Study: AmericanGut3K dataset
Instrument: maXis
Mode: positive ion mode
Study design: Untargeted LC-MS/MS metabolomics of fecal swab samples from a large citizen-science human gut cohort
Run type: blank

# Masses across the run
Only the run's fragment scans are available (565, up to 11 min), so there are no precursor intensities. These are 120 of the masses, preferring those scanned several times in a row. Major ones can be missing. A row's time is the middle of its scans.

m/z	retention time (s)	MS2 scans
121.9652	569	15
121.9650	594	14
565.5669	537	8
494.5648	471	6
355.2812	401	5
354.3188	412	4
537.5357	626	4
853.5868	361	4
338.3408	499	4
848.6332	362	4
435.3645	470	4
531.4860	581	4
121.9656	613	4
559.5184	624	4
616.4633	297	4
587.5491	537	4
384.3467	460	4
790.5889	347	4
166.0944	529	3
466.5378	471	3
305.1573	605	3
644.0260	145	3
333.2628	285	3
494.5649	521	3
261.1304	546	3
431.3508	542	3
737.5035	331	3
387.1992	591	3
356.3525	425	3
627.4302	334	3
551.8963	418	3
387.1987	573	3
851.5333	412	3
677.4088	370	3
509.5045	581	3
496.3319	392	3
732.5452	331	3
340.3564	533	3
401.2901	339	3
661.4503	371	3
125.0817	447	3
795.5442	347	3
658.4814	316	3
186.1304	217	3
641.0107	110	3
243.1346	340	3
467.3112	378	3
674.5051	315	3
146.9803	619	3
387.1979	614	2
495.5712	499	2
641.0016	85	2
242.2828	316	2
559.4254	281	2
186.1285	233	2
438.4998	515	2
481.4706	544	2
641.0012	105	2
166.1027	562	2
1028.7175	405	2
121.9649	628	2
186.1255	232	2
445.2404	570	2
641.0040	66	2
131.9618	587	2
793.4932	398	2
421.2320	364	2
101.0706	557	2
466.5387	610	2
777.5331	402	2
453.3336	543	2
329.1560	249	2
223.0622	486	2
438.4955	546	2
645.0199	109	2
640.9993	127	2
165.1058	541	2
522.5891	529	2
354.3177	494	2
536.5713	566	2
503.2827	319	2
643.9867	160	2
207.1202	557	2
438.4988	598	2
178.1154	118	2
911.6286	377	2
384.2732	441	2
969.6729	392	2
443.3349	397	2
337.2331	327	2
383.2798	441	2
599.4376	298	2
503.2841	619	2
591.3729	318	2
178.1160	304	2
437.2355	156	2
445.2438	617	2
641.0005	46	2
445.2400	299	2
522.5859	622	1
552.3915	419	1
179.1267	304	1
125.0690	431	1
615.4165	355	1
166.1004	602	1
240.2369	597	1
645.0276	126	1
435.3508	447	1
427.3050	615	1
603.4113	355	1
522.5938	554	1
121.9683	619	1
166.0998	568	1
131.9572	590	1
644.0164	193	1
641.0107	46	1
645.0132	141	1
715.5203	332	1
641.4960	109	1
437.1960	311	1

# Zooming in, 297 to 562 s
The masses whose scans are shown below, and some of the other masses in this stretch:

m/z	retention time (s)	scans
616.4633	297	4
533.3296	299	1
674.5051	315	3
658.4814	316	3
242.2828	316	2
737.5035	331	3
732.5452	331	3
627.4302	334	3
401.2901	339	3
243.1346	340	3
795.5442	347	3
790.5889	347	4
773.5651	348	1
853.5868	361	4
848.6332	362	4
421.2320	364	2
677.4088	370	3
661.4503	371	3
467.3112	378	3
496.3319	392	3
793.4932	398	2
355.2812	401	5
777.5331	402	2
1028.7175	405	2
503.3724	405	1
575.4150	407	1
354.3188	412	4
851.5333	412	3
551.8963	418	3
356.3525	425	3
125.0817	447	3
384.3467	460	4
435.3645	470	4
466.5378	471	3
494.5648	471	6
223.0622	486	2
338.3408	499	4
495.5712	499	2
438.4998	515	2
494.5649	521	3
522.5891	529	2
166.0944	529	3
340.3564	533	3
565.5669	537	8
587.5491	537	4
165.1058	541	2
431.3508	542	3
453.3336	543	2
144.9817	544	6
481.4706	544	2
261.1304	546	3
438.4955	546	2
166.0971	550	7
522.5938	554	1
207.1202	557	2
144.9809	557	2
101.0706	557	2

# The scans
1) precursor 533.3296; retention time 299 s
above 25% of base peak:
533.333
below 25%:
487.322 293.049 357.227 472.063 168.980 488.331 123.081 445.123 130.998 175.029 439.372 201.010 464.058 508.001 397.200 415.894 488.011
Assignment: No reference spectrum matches. Formula: undetermined. Mass differences fit CH2O2 to 487.322. By mass alone: 123.081 C8H11O+.

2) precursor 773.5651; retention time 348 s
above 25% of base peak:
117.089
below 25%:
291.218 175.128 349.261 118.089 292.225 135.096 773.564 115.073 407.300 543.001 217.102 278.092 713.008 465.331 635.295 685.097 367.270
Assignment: Tentative composition C39H81O14+. This scan alone may not settle the call. Much of the strong signal is not assigned to this ion.

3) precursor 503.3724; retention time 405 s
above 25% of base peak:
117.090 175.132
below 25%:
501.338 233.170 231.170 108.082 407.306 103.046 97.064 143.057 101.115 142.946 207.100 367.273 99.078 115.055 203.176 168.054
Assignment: Tentative composition C31H51O5+. This scan alone may not settle the call.
Annotated peaks:
  175.132 = C9H19O3+
  117.090 = C6H13O2+
  115.055 = C9H7+
  97.064 = C6H9O+

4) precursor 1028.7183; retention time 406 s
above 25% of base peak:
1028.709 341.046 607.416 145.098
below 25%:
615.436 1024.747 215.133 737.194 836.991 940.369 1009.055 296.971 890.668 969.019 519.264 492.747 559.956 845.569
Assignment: Tentative composition C56H103NO13P+.

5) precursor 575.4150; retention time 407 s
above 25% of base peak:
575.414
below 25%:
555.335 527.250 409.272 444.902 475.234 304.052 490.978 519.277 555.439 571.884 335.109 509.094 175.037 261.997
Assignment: Tentative composition C29H60NaO9+. Another ion of the same compound would help confirm this.

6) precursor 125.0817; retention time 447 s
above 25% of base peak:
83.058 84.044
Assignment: Tentative composition C5H9N4+. This scan alone may not settle the call.

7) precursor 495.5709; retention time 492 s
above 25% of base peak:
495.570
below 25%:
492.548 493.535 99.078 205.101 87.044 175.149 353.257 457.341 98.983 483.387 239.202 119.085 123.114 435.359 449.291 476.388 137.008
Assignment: Tentative composition C34H72N+. What was isolated is the M+1 isotope of that ion.

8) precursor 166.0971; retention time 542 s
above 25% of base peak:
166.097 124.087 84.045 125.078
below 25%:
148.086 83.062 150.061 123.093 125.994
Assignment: C8H12N3O+; most likely C8H11N3O as [M+H]+. No structure assigned. This scan alone may not settle the call.
Possible structures for C8H11N3O [M+H]+ (probability):
  0.07 N-(2,5-dimethylpyrimidin-4-yl)acetamide, CC(=O)Nc1nc(C)ncc1C (in silico)
  0.03 CC(=O)Nc1cnc(C)nc1C (in silico)
  0.03 CC(=O)Nc1nc(C)cnc1C (in silico)
  0.87 not listed
Annotated peaks:
  166.097 = precursor
  148.086 = C8H10N3+ loss of H2O
  124.087 = C6H10N3+ loss of C2H2O
  84.045 = C4H6NO+ loss of C4H6N2

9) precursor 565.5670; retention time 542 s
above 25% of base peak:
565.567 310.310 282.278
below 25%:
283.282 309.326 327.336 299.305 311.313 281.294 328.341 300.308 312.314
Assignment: [M+H]+ of C36H72N2O2; probably N-[2-(hexadecanoylamino)ethyl]octadecanamide, CCCCCCCCCCCCCCCCCC(=O)NCCNC(=O)CCCCCCCCCCCCCCC or a near isomer.
Annotated peaks:
  565.567 = precursor
  327.336 = C20H43N2O+
  310.310 = C20H40NO+
  309.326 = C20H41N2+
  299.305 = C18H39N2O+
  282.278 = C18H36NO+
  281.294 = C18H37N2+

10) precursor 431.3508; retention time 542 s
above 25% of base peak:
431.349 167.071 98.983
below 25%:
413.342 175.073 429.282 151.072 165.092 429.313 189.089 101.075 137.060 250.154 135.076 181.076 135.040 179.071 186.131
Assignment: Tentative composition C28H47O3+.

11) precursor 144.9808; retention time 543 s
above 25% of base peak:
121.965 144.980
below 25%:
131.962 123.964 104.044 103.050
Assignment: Reads as inorganic or metal-containing ion.

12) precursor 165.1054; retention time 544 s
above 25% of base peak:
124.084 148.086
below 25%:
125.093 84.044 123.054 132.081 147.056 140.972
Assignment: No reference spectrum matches. Formula: undetermined.

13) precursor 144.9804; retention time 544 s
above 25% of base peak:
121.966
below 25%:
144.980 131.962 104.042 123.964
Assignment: Reads as inorganic or metal-containing ion.

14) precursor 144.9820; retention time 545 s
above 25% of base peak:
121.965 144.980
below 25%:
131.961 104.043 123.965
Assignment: Reads as inorganic or metal-containing ion.

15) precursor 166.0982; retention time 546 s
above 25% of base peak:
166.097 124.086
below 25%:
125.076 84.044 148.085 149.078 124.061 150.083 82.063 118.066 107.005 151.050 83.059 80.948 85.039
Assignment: C8H12N3O+; most likely C8H11N3O as [M+H]+. No structure assigned. This scan alone may not settle the call.
Possible structures for C8H11N3O [M+H]+ (probability):
  0.06 N-(2,5-dimethylpyrimidin-4-yl)acetamide, CC(=O)Nc1nc(C)ncc1C (in silico)
  0.05 N-(2,6-dimethylpyrimidin-4-yl)acetamide, CC(=O)Nc1cc(C)nc(C)n1 (in silico)
  0.05 N-(4,6-dimethylpyrimidin-2-yl)acetamide, CC(=O)Nc1nc(C)cc(C)n1
  0.84 not listed
Annotated peaks:
  166.097 = precursor
  124.086 = C6H10N3+ loss of C2H2O
  84.044 = C4H6NO+ loss of C4H6N2

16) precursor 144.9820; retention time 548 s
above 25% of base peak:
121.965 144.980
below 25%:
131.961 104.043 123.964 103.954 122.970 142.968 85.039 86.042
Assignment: Reads as inorganic or metal-containing ion.

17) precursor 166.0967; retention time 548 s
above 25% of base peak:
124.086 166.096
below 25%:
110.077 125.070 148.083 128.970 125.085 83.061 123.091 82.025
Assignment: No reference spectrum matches. Tentative formulas, best first: C8H12N3O+, score 0.64. The first would be C8H11N3O as [M+H]+. Under C8H12N3O+: peaks explained: 125.070 C6H9N2O+, 124.086 C6H10N3+. Mass differences fit C2H2O to 124.086.

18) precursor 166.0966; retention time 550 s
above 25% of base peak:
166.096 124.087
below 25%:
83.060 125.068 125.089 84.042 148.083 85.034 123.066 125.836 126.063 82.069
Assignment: C8H12N3O+; most likely C8H11N3O as [M+H]+. No structure assigned. This scan alone may not settle the call.
Annotated peaks:
  166.096 = precursor
  124.087 = C6H10N3+ loss of C2H2O
  83.060 = C4H7N2+ loss of C4H5NO

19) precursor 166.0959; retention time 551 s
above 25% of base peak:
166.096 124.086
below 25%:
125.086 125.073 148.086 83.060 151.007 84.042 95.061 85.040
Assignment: C8H12N3O+; most likely C8H11N3O as [M+H]+. No structure assigned.
Possible structures for C8H11N3O [M+H]+ (probability):
  0.08 CC(=O)Nc1ccc(C)c(N)n1 (in silico)
  0.04 CC(=O)Nc1cc(C)cc(N)n1 (in silico)
  0.03 CC(=O)Nc1nc(N)ccc1C (in silico)
  0.85 not listed
Annotated peaks:
  166.096 = precursor
  148.086 = C8H10N3+ loss of H2O
  124.086 = C6H10N3+ loss of C2H2O
  83.060 = C4H7N2+ loss of C4H5NO

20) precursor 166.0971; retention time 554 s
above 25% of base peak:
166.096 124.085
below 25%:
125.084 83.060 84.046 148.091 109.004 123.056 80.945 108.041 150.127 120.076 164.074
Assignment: Tentative composition C8H12N3O+. This scan alone may not settle the call.

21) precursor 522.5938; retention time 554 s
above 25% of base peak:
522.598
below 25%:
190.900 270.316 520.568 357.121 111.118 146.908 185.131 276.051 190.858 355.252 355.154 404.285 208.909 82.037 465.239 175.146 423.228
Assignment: Tentative composition C36H76N+. This scan alone may not settle the call.

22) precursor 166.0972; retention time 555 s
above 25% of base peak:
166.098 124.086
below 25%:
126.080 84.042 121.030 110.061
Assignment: Tentative composition C8H12N3O+. This scan alone may not settle the call.

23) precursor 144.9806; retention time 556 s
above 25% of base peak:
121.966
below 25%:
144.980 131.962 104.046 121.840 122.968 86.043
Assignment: Reads as inorganic or metal-containing ion.

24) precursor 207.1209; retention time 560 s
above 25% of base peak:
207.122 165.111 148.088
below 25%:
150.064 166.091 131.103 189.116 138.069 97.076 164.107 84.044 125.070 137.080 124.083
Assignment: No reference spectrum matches. Formula: undetermined. Mass differences fit C2H2O to 165.111. By mass alone: 97.076 C5H9N2+, 84.044 C4H6NO+.

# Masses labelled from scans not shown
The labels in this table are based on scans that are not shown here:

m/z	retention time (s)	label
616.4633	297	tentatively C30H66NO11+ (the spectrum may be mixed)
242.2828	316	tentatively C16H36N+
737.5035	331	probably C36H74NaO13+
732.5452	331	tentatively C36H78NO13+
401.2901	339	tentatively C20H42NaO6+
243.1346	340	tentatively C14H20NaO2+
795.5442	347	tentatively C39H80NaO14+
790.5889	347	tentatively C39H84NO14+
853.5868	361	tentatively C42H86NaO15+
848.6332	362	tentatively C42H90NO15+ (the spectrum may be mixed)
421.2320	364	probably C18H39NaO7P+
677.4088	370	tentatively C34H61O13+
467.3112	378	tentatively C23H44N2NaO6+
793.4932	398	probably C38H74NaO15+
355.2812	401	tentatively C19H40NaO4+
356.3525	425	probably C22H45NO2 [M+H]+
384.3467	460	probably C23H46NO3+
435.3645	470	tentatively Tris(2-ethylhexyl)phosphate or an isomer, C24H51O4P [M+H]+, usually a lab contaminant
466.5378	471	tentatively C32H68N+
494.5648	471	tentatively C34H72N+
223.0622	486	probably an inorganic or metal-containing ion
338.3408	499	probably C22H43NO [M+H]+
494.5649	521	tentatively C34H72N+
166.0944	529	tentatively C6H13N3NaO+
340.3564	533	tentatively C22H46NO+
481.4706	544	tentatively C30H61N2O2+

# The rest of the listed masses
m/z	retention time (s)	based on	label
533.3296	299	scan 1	no label
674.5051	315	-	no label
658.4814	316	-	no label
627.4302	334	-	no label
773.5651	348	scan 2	tentatively C39H81O14+ (the spectrum may be mixed)
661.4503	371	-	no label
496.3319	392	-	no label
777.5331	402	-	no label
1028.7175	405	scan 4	tentatively C56H103NO13P+
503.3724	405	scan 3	tentatively C31H51O5+
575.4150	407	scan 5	tentatively C29H60NaO9+
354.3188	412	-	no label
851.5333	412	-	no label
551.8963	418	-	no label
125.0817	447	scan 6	tentatively C5H9N4+
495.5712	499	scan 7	perhaps an isotope peak of C34H72N+
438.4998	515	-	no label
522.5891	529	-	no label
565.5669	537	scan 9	likely N-[2-(hexadecanoylamino)ethyl]octadecanamide or an isomer, C36H72N2O2 [M+H]+, usually a lab contaminant
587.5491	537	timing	probably [M+Na]+ of the molecule that gives 565.5669 (likely N-[2-(hexadecanoylamino)ethyl]octadecanamide or an isomer), usually a lab contaminant
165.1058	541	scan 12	no label
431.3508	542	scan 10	tentatively C28H47O3+
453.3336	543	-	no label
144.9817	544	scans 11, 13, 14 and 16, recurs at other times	probably an inorganic or metal-containing ion (perhaps background, or a peak's tail)
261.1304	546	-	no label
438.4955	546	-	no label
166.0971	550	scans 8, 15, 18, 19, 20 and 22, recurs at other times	probably C8H11N3O [M+H]+ (perhaps background, or a peak's tail)
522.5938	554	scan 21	tentatively C36H76N+
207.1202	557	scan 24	no label
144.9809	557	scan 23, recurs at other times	probably an inorganic or metal-containing ion (perhaps background, or a peak's tail)
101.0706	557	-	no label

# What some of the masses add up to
- At 537 s, 2 masses probably come from one molecule, likely N-[2-(hexadecanoylamino)ethyl]octadecanamide or an isomer (C36H72N2O2), usually a lab contaminant: 565.5669 [M+H]+ and 587.5491 [M+Na]+.